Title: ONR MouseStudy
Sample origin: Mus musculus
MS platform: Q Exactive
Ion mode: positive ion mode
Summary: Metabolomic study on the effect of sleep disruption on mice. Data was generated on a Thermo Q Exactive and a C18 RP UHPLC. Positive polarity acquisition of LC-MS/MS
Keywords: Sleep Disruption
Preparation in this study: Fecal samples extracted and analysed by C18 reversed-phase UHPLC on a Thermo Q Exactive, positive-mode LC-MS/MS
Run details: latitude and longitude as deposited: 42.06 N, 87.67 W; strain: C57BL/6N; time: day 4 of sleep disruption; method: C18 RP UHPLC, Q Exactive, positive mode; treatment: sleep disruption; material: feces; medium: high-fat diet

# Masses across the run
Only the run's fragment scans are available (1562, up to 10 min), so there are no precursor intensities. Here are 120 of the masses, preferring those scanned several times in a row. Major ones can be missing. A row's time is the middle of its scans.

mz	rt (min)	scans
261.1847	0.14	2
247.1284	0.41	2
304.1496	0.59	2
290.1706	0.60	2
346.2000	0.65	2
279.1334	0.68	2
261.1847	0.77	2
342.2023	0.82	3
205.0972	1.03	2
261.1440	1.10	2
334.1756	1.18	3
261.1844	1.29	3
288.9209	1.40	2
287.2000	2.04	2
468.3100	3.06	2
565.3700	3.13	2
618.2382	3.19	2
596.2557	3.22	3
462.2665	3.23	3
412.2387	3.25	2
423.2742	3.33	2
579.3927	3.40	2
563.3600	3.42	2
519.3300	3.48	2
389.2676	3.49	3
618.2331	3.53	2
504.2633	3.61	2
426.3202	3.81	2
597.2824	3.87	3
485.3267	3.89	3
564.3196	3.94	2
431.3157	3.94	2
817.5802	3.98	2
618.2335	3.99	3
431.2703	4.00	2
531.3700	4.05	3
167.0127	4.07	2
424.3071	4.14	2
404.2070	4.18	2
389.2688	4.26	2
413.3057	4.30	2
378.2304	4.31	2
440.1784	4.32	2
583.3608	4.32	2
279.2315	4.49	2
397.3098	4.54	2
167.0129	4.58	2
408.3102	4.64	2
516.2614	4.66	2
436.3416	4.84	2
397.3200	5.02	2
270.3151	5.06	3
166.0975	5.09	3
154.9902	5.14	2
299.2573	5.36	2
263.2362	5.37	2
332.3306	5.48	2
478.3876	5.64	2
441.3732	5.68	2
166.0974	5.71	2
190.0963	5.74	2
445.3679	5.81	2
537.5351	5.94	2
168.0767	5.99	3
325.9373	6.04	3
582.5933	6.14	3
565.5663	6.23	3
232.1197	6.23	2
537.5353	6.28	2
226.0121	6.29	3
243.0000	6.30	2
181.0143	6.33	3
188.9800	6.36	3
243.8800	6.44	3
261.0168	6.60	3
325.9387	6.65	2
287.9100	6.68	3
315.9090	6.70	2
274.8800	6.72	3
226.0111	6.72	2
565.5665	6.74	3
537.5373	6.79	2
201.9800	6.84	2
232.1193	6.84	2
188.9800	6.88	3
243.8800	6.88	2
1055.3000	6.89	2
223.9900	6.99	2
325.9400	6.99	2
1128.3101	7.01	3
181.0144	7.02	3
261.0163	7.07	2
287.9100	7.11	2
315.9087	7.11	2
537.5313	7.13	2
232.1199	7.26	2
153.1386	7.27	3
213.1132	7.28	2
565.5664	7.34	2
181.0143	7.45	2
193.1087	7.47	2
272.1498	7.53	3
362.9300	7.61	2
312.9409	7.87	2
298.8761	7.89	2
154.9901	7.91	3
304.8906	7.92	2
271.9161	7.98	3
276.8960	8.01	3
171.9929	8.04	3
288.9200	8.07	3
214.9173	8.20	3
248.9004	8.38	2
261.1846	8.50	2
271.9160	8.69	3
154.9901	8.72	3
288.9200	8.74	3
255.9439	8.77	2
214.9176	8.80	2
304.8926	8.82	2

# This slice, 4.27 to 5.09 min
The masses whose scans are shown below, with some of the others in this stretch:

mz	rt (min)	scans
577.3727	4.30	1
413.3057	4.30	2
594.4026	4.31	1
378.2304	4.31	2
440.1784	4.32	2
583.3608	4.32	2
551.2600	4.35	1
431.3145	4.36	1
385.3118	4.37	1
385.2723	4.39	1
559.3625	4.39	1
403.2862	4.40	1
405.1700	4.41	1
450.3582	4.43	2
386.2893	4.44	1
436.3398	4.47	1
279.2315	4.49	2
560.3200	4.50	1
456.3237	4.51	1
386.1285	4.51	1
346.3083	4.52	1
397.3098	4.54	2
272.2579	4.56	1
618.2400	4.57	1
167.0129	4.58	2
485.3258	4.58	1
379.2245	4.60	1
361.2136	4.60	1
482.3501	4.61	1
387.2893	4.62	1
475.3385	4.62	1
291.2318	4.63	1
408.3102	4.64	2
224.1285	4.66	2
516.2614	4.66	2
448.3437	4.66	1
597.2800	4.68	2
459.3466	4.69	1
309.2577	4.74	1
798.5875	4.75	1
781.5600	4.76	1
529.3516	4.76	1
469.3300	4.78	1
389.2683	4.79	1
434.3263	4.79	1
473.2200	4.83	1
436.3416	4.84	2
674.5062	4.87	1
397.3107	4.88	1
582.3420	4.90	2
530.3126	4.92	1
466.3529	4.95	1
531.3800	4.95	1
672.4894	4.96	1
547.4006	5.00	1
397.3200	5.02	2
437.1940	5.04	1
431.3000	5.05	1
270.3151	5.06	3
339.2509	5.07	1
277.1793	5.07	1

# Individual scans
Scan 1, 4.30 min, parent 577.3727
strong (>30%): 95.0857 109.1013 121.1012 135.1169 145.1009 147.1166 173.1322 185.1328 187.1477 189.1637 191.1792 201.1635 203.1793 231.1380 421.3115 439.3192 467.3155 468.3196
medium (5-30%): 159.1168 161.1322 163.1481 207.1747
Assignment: Ion C33H53O8+, likely [M+H]+ of C33H52O8; structure open. Likely class: Prenol lipids.
Annotated peaks: 95.0857: C7H11+ | 109.1013: C8H13+ | 121.1012: C9H13+ | 135.1169: C10H15+ | 145.1009: C11H13+ | 147.1166: C11H15+ | 159.1168: C12H15+ | 161.1322: C12H17+ | 163.1481: C12H19+ | 173.1322: C13H17+ | 185.1328: C14H17+ | 187.1477: C14H19+ | 189.1637: C14H21+ | 191.1792: C14H23+ | 201.1635: C15H21+ | 203.1793: C15H23+ | 207.1747: C14H23O+ | 231.1380: C15H19O2+ | 439.3192: C29H43O3+ | 467.3155: C30H43O4+

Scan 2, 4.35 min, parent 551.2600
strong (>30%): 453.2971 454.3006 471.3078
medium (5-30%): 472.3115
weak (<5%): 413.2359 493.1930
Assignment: Ion C27H44NaO8S+, likely [M+Na]+ of C27H44O8S; structure open. Likely class: Steroids and steroid derivatives.
Annotated peaks: 453.2971: C27H42NaO4+ | 471.3078: C27H44NaO5+

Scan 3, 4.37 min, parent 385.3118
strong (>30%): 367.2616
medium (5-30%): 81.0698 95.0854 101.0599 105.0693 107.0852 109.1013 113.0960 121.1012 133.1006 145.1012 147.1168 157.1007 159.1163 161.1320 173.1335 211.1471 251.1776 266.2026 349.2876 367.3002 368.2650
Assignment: Ion formula probably C26H41O2+. This scan alone may not settle the call.
Annotated peaks: 81.0698: C6H9+ | 95.0854: C7H11+ | 101.0599: C5H9O2+ | 105.0693: C8H9+ | 107.0852: C8H11+ | 109.1013: C8H13+ | 113.0960: C7H13O+ | 121.1012: C9H13+ | 133.1006: C10H13+ | 145.1012: C11H13+ | 147.1168: C11H15+ | 157.1007: C12H13+ | 159.1163: C12H15+ | 161.1320: C12H17+ | 173.1335: C13H17+ | 211.1471: C16H19+ | 266.2026: C20H26+• | 349.2876: C26H37+ | 367.3002: C26H39O+

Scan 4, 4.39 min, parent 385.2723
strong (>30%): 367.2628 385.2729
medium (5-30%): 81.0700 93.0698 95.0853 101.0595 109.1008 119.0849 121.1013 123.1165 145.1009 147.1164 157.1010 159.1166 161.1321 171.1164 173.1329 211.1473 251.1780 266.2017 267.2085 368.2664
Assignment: The ion is C25H37O3+. Likely class: Steroids and steroid derivatives.
Annotated peaks: 81.0700: C6H9+ | 93.0698: C7H9+ | 95.0853: C7H11+ | 101.0595: C5H9O2+ | 109.1008: C8H13+ | 119.0849: C9H11+ | 121.1013: C9H13+ | 123.1165: C9H15+ | 145.1009: C11H13+ | 147.1164: C11H15+ | 157.1010: C12H13+ | 159.1166: C12H15+ | 161.1321: C12H17+ | 171.1164: C13H15+ | 173.1329: C13H17+ | 211.1473: C16H19+ | 251.1780: C19H23+ | 266.2017: C20H26+• | 367.2628: C25H35O2+ | 385.2729: C25H37O3+ precursor

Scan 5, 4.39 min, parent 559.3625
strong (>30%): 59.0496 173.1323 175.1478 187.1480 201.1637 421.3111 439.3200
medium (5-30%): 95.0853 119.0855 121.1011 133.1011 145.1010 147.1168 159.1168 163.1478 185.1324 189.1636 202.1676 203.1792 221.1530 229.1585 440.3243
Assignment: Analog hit: ilexgeninA | CC1CCC2(C(=O)O)CCC3(C)C(=CCC4C5(C)CCC(O)C(C)(C(=O)O)C5CCC43C)C2C1(C)O | [M+H]+ | delta +56.0262 | +C3H4O. That gives C33H50O7 ([M+H]+). The formula is firmer than the structure.
Annotated peaks: 95.0853: C7H11+ | 119.0855: C9H11+ | 121.1011: C9H13+ | 133.1011: C10H13+ | 145.1010: C11H13+ | 147.1168: C11H15+ | 159.1168: C12H15+ | 163.1478: C12H19+ | 173.1323: C13H17+ | 175.1478: C13H19+ | 185.1324: C14H17+ | 187.1480: C14H19+ | 189.1636: C14H21+ | 201.1637: C15H21+ | 221.1530: C14H21O2+ | 229.1585: C16H21O+ | 421.3111: C29H41O2+ | 439.3200: C29H43O3+

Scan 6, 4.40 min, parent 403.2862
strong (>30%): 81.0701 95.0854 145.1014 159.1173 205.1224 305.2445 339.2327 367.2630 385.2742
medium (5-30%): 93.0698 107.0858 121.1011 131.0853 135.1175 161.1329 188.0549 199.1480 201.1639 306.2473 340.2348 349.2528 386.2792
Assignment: Ion formula probably C25H39O4+. This scan alone may not settle the call.
Annotated peaks: 81.0701: C6H9+ | 93.0698: C7H9+ | 95.0854: C7H11+ | 107.0858: C8H11+ | 121.1011: C9H13+ | 131.0853: C10H11+ | 135.1175: C10H15+ | 145.1014: C11H13+ | 159.1173: C12H15+ | 161.1329: C12H17+ | 199.1480: C15H19+ | 201.1639: C15H21+ | 205.1224: C13H17O2+ | 339.2327: C23H31O2+ | 349.2528: C25H33O+ | 367.2630: C25H35O2+ | 385.2742: C25H37O3+

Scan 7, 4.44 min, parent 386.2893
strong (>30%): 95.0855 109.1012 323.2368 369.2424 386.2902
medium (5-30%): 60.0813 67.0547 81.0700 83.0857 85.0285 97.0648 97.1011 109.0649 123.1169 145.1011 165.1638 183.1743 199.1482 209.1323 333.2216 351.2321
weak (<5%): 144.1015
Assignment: The ion is C21H40NO5+.
Annotated peaks: 60.0813: C3H10N+ | 67.0547: C5H7+ | 81.0700: C6H9+ | 83.0857: C6H11+ | 85.0285: C4H5O2+ | 95.0855: C7H11+ | 97.0648: C6H9O+ | 97.1011: C7H13+ | 109.0649: C7H9O+ | 109.1012: C8H13+ | 123.1169: C9H15+ | 144.1015: C7H14NO2+ | 145.1011: C11H13+ | 165.1638: C12H21+ | 183.1743: C12H23O+ | 199.1482: C15H19+ | 209.1323: C16H17+ | 386.2902: C21H40NO5+ precursor

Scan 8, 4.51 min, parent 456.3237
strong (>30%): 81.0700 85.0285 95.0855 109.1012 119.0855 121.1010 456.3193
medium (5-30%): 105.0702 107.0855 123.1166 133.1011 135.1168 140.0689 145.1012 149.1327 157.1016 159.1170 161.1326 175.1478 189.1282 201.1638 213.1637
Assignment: Candidate ion formulas, none certain: C25H47NO4P+, score 0.21. Fragments with one fitting formula: 161.1326 C12H17+, 159.1170 C12H15+, 157.1016 C12H13+, 149.1327 C11H17+, 145.1012 C11H13+, 135.1168 C10H15+, 133.1011 C10H13+, 123.1166 C9H15+, 121.1010 C9H13+, 119.0855 C9H11+, 109.1012 C8H13+, 107.0855 C8H11+, 105.0702 C8H9+, 95.0855 C7H11+, 85.0285 C4H5O2+, 81.0700 C6H9+.

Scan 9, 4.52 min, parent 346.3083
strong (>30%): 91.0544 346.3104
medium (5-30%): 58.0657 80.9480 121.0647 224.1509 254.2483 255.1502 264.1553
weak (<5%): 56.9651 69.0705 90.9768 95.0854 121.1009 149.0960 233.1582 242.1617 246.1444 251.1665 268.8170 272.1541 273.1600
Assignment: [M]+ of C23H40NO; probably CC(=O)CCCCCCCCCCCC[N+](C)(C)Cc1ccccc1 or a near isomer. Likely class: Benzene and substituted derivatives.
Annotated peaks: 58.0657: C3H8N+ | 69.0705: C5H9+ | 91.0544: C7H7+ | 95.0854: C7H11+ | 121.0647: C8H9O+ | 121.1009: C9H13+ | 149.0960: C10H13O+ | 254.2483: C16H32NO+ | 346.3104: C23H40NO+ precursor

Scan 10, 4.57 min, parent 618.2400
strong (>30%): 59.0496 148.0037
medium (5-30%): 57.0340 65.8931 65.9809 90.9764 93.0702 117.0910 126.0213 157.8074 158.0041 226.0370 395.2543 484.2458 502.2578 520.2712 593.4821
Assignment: Ion C26H45NNaO10S2+, likely [M+Na]+ of C26H45NO10S2; structure open.
Annotated peaks: 57.0340: C3H5O+ | 59.0496: C3H7O+ | 93.0702: C7H9+ | 117.0910: C6H13O2+ | 126.0213: C2H8NO3S+ | 158.0041: C7H5NNaS+ | 520.2712: C26H43NNaO6S+

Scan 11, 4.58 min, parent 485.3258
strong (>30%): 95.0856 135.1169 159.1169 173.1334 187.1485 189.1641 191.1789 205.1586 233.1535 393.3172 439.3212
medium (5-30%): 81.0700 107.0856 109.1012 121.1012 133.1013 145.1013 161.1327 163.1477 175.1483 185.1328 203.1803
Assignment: Ion C30H45O5+, likely [M+H]+ of C30H44O5; structure open. Likely class: Prenol lipids.
Annotated peaks: 81.0700: C6H9+ | 95.0856: C7H11+ | 107.0856: C8H11+ | 109.1012: C8H13+ | 121.1012: C9H13+ | 133.1013: C10H13+ | 135.1169: C10H15+ | 145.1013: C11H13+ | 159.1169: C12H15+ | 161.1327: C12H17+ | 163.1477: C12H19+ | 173.1334: C13H17+ | 175.1483: C13H19+ | 185.1328: C14H17+ | 187.1485: C14H19+ | 189.1641: C14H21+ | 191.1789: C14H23+ | 203.1803: C15H23+ | 205.1586: C14H21O+ | 233.1535: C15H21O2+ | 393.3172: C28H41O+ | 439.3212: C29H43O3+

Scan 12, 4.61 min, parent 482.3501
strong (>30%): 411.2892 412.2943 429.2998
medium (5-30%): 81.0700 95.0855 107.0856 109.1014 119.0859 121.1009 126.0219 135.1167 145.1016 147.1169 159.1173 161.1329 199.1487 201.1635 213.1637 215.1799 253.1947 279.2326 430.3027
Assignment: Ion C27H48NO6+, likely [M+NH4]+ of C27H44O6; structure open. Likely class: Steroids and steroid derivatives.
Annotated peaks: 81.0700: C6H9+ | 95.0855: C7H11+ | 107.0856: C8H11+ | 109.1014: C8H13+ | 119.0859: C9H11+ | 121.1009: C9H13+ | 135.1167: C10H15+ | 145.1016: C11H13+ | 147.1169: C11H15+ | 159.1173: C12H15+ | 161.1329: C12H17+ | 199.1487: C15H19+ | 201.1635: C15H21+ | 213.1637: C16H21+ | 215.1799: C16H23+ | 253.1947: C19H25+ | 279.2326: C18H31O2+ | 411.2892: C27H39O3+ | 429.2998: C27H41O4+

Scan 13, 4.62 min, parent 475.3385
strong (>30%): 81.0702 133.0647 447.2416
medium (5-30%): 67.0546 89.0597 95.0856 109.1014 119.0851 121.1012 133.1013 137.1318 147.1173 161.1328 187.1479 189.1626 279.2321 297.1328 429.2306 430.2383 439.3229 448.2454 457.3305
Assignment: Fragments with one fitting formula: 161.1328 C12H17+, 147.1173 C11H15+, 133.1013 C10H13+, 121.1012 C9H13+, 119.0851 C9H11+, 109.1014 C8H13+, 95.0856 C7H11+, 89.0597 C4H9O2+, 81.0702 C6H9+, 67.0546 C5H7+.

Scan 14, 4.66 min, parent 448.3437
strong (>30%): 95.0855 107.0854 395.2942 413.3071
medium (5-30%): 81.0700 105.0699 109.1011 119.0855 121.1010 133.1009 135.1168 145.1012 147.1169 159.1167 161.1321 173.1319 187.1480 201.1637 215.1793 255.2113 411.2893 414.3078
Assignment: Ion C27H46NO4+, likely [M+NH4]+ of C27H42O4; structure open. Likely class: Steroids and steroid derivatives.
Annotated peaks: 81.0700: C6H9+ | 95.0855: C7H11+ | 105.0699: C8H9+ | 107.0854: C8H11+ | 109.1011: C8H13+ | 119.0855: C9H11+ | 121.1010: C9H13+ | 133.1009: C10H13+ | 135.1168: C10H15+ | 145.1012: C11H13+ | 147.1169: C11H15+ | 159.1167: C12H15+ | 161.1321: C12H17+ | 173.1319: C13H17+ | 187.1480: C14H19+ | 201.1637: C15H21+ | 215.1793: C16H23+ | 255.2113: C19H27+ | 395.2942: C27H39O2+ | 413.3071: C27H41O3+

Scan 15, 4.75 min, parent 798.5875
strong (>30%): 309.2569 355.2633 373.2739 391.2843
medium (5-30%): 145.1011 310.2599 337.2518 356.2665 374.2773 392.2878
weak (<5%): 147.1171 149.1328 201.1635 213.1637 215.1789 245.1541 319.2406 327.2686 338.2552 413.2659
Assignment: [2M+NH4]+ of C24H38O4; probably 12-Ketolithocholic acid, CC(CCC(=O)O)C1CCC2C3CCC4CC(O)CCC4(C)C3CC(=O)C12C or a near isomer. Another ion of the same compound would help confirm this.
Annotated peaks: 145.1011: C11H13+ | 309.2569: C23H33+ | 319.2406: C24H31+ | 337.2518: C24H33O+ | 355.2633: C24H35O2+ | 373.2739: C24H37O3+ | 391.2843: C24H39O4+

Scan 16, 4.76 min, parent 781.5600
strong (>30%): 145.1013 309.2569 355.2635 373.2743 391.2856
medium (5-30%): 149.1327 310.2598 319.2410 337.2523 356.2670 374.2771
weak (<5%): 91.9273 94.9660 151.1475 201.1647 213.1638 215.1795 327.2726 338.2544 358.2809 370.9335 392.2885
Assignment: Elutes with scan 15, and the two masses fit one molecule, C24H38O4, as [2M+NH4]+ there and [2M+H]+ here. So this ion is probably C48H77O8+.
Annotated peaks: 145.1013: C11H13+ | 149.1327: C11H17+ | 201.1647: C15H21+ | 309.2569: C23H33+ | 319.2410: C24H31+ | 337.2523: C24H33O+ | 355.2635: C24H35O2+ | 373.2743: C24H37O3+ | 391.2856: C24H39O4+

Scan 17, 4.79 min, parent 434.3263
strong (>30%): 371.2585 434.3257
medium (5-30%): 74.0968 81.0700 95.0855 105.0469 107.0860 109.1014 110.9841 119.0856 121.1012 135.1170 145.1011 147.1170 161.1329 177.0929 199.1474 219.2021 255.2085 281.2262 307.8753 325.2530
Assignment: The ion is C26H44NO4+. Likely class: Steroids and steroid derivatives.
Annotated peaks: 74.0968: C4H12N+ | 81.0700: C6H9+ | 95.0855: C7H11+ | 107.0860: C8H11+ | 109.1014: C8H13+ | 119.0856: C9H11+ | 121.1012: C9H13+ | 135.1170: C10H15+ | 145.1011: C11H13+ | 147.1170: C11H15+ | 161.1329: C12H17+ | 199.1474: C15H19+ | 325.2530: C23H33O+ | 371.2585: C24H35O3+ | 434.3257: C26H44NO4+ precursor

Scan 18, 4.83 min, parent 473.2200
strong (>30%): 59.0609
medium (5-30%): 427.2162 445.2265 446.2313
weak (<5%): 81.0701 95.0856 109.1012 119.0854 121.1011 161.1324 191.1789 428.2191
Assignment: Precursor loses CO to 445.2265, CH2O2 to 427.2162. Fragments with one fitting formula: 59.0609 C2H7N2+.

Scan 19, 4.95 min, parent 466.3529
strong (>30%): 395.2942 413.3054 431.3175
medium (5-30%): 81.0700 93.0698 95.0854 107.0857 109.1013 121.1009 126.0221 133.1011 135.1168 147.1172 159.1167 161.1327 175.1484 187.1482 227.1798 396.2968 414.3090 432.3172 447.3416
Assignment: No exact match. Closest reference: ChenoDeoxyCholic acid, CC(CCC(=O)O)C1CCC2C3C(O)CC4CC(O)CCC4(C)C3CCC12C ([M+NH4]+ 410.3265), shifted by +56.0262 (+C3H4O). Likely C27H44O5, observed as [M+NH4]+. Treat the relationship as a lead only.
Annotated peaks: 81.0700: C6H9+ | 93.0698: C7H9+ | 95.0854: C7H11+ | 107.0857: C8H11+ | 109.1013: C8H13+ | 121.1009: C9H13+ | 133.1011: C10H13+ | 135.1168: C10H15+ | 147.1172: C11H15+ | 159.1167: C12H15+ | 161.1327: C12H17+ | 175.1484: C13H19+ | 395.2942: C27H39O2+ | 413.3054: C27H41O3+ | 431.3175: C27H43O4+

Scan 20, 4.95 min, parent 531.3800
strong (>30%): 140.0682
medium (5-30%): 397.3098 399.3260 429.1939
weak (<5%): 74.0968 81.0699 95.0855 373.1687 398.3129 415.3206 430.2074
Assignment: Ion formula probably C31H51N2O5+. Some main peaks are unassigned, so the spectrum may be mixed.

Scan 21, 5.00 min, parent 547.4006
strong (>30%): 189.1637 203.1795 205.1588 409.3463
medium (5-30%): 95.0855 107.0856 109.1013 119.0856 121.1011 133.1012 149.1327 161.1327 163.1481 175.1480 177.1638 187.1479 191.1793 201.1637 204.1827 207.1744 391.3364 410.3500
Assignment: Ion C33H55O6+, likely [M+H]+ of C33H54O6; structure open. Likely class: Prenol lipids.
Chance of each structure for C33H54O6 [M+H]+: CC1(C)CCC2(C(=O)OCC(O)CO)CCC3(C)C(=CCC4C5(C)CC(O)C(O)C(C)(C)C5CCC43C)C2C1 (in silico), p=0.08 | CC1CCC2(C(=O)OCC(O)CO)CCC3(C)C(=CCC4C5(C)CC(O)C(O)C(C)(C)C5CCC43C)C2C1C (in silico), p=0.06 | other, p=0.86
Annotated peaks: 95.0855: C7H11+ | 107.0856: C8H11+ | 109.1013: C8H13+ | 119.0856: C9H11+ | 121.1011: C9H13+ | 133.1012: C10H13+ | 149.1327: C11H17+ | 161.1327: C12H17+ | 163.1481: C12H19+ | 175.1480: C13H19+ | 177.1638: C13H21+ | 187.1479: C14H19+ | 189.1637: C14H21+ | 191.1793: C14H23+ | 201.1637: C15H21+ | 203.1795: C15H23+ | 205.1588: C14H21O+ | 207.1744: C14H23O+ | 409.3463: C29H45O+

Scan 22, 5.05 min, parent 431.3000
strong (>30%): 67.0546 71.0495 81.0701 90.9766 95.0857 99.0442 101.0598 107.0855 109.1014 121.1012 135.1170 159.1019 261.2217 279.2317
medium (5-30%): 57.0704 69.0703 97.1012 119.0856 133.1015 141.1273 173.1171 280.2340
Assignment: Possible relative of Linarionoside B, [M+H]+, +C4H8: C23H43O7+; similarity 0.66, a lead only. Candidate ion formulas, none certain: C23H43O7+, score 0.50. The first would be C23H42O7 as [M+H]+. Under C23H43O7+: peaks explained: 279.2317 C18H31O2+, 173.1171 C9H17O3+, 159.1019 C8H15O3+, 141.1273 C9H17O+, 135.1170 C10H15+, 133.1015 C10H13+, 121.1012 C9H13+, 119.0856 C9H11+, 109.1014 C8H13+, 107.0855 C8H11+, 101.0598 C5H9O2+, 99.0442 C5H7O2+, 97.1012 C7H13+, 95.0857 C7H11+, 81.0701 C6H9+, 71.0495 C4H7O+, 69.0703 C5H9+, 67.0546 C5H7+, 57.0704 C4H9+.

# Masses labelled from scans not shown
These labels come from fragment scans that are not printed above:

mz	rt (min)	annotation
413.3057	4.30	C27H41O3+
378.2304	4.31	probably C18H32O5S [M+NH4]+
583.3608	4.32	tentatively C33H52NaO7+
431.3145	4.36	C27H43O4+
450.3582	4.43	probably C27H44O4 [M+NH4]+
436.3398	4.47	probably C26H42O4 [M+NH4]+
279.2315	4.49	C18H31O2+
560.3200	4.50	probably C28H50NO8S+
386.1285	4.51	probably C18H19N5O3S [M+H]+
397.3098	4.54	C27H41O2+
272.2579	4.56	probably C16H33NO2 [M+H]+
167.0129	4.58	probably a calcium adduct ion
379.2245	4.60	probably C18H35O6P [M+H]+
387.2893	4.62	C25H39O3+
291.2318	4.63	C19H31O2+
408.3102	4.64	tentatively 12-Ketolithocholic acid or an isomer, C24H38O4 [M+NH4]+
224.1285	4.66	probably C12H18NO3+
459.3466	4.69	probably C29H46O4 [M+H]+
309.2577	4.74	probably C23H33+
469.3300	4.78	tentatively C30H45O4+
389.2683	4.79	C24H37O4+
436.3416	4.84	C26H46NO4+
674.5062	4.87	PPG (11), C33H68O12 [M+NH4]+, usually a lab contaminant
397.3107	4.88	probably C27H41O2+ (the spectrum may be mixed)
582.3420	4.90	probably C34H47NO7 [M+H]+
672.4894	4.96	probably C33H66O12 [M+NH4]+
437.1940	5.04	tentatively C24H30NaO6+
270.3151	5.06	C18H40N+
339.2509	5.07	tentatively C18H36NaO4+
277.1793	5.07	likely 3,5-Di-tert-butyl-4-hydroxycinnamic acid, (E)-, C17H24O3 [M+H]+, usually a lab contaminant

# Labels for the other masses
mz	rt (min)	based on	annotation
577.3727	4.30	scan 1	probably C33H52O8 [M+H]+
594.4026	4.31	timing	probably [M+NH4]+ of the molecule that gives 577.3727 (C33H52O8)
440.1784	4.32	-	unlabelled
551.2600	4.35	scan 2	probably C27H44O8S [M+Na]+
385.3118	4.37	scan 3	tentatively C26H41O2+
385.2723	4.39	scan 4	C25H37O3+
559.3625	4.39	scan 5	probably C33H50O7 [M+H]+
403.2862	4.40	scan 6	tentatively C25H39O4+
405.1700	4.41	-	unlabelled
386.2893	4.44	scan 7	C21H40NO5+
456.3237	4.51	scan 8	unlabelled
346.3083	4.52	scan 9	likely CC(=O)CCCCCCCCCCCC[N+](C)(C)Cc1ccccc1 or an isomer, C23H40NO [M]+, usually a lab contaminant
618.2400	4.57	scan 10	probably C26H45NO10S2 [M+Na]+
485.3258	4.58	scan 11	probably C30H44O5 [M+H]+
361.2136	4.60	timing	probably [M+H-H2O]+ of the molecule that gives 379.2245 (C18H35O6P)
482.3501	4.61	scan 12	probably C27H44O6 [M+NH4]+
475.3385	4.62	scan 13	unlabelled
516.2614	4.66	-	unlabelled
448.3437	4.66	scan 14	probably C27H42O4 [M+NH4]+
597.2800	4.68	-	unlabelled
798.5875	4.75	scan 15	likely 12-Ketolithocholic acid or an isomer, C24H38O4 [2M+NH4]+
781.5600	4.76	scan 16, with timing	probably [2M+H]+ of the molecule that gives 798.5875 (likely 12-Ketolithocholic acid or an isomer)
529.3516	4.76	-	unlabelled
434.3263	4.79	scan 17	C26H44NO4+
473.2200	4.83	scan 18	unlabelled
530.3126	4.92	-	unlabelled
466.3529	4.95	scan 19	probably C27H44O5 [M+NH4]+
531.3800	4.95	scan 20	tentatively C31H51N2O5+ (the spectrum may be mixed)
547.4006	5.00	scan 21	probably C33H54O6 [M+H]+
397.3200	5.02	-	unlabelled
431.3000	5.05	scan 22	unlabelled

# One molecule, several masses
- At 4.30 min, 2 masses probably come from one molecule, C33H52O8: 577.3727 [M+H]+ and 594.4026 [M+NH4]+.
- At 4.60 min, 2 masses probably come from one molecule, C18H35O6P: 379.2245 [M+H]+ and 361.2136 [M+H-H2O]+.
- At 4.75 min, 2 masses probably come from one molecule, likely 12-Ketolithocholic acid or an isomer (C24H38O4): 798.5875 [2M+NH4]+ and 781.5600 [2M+H]+.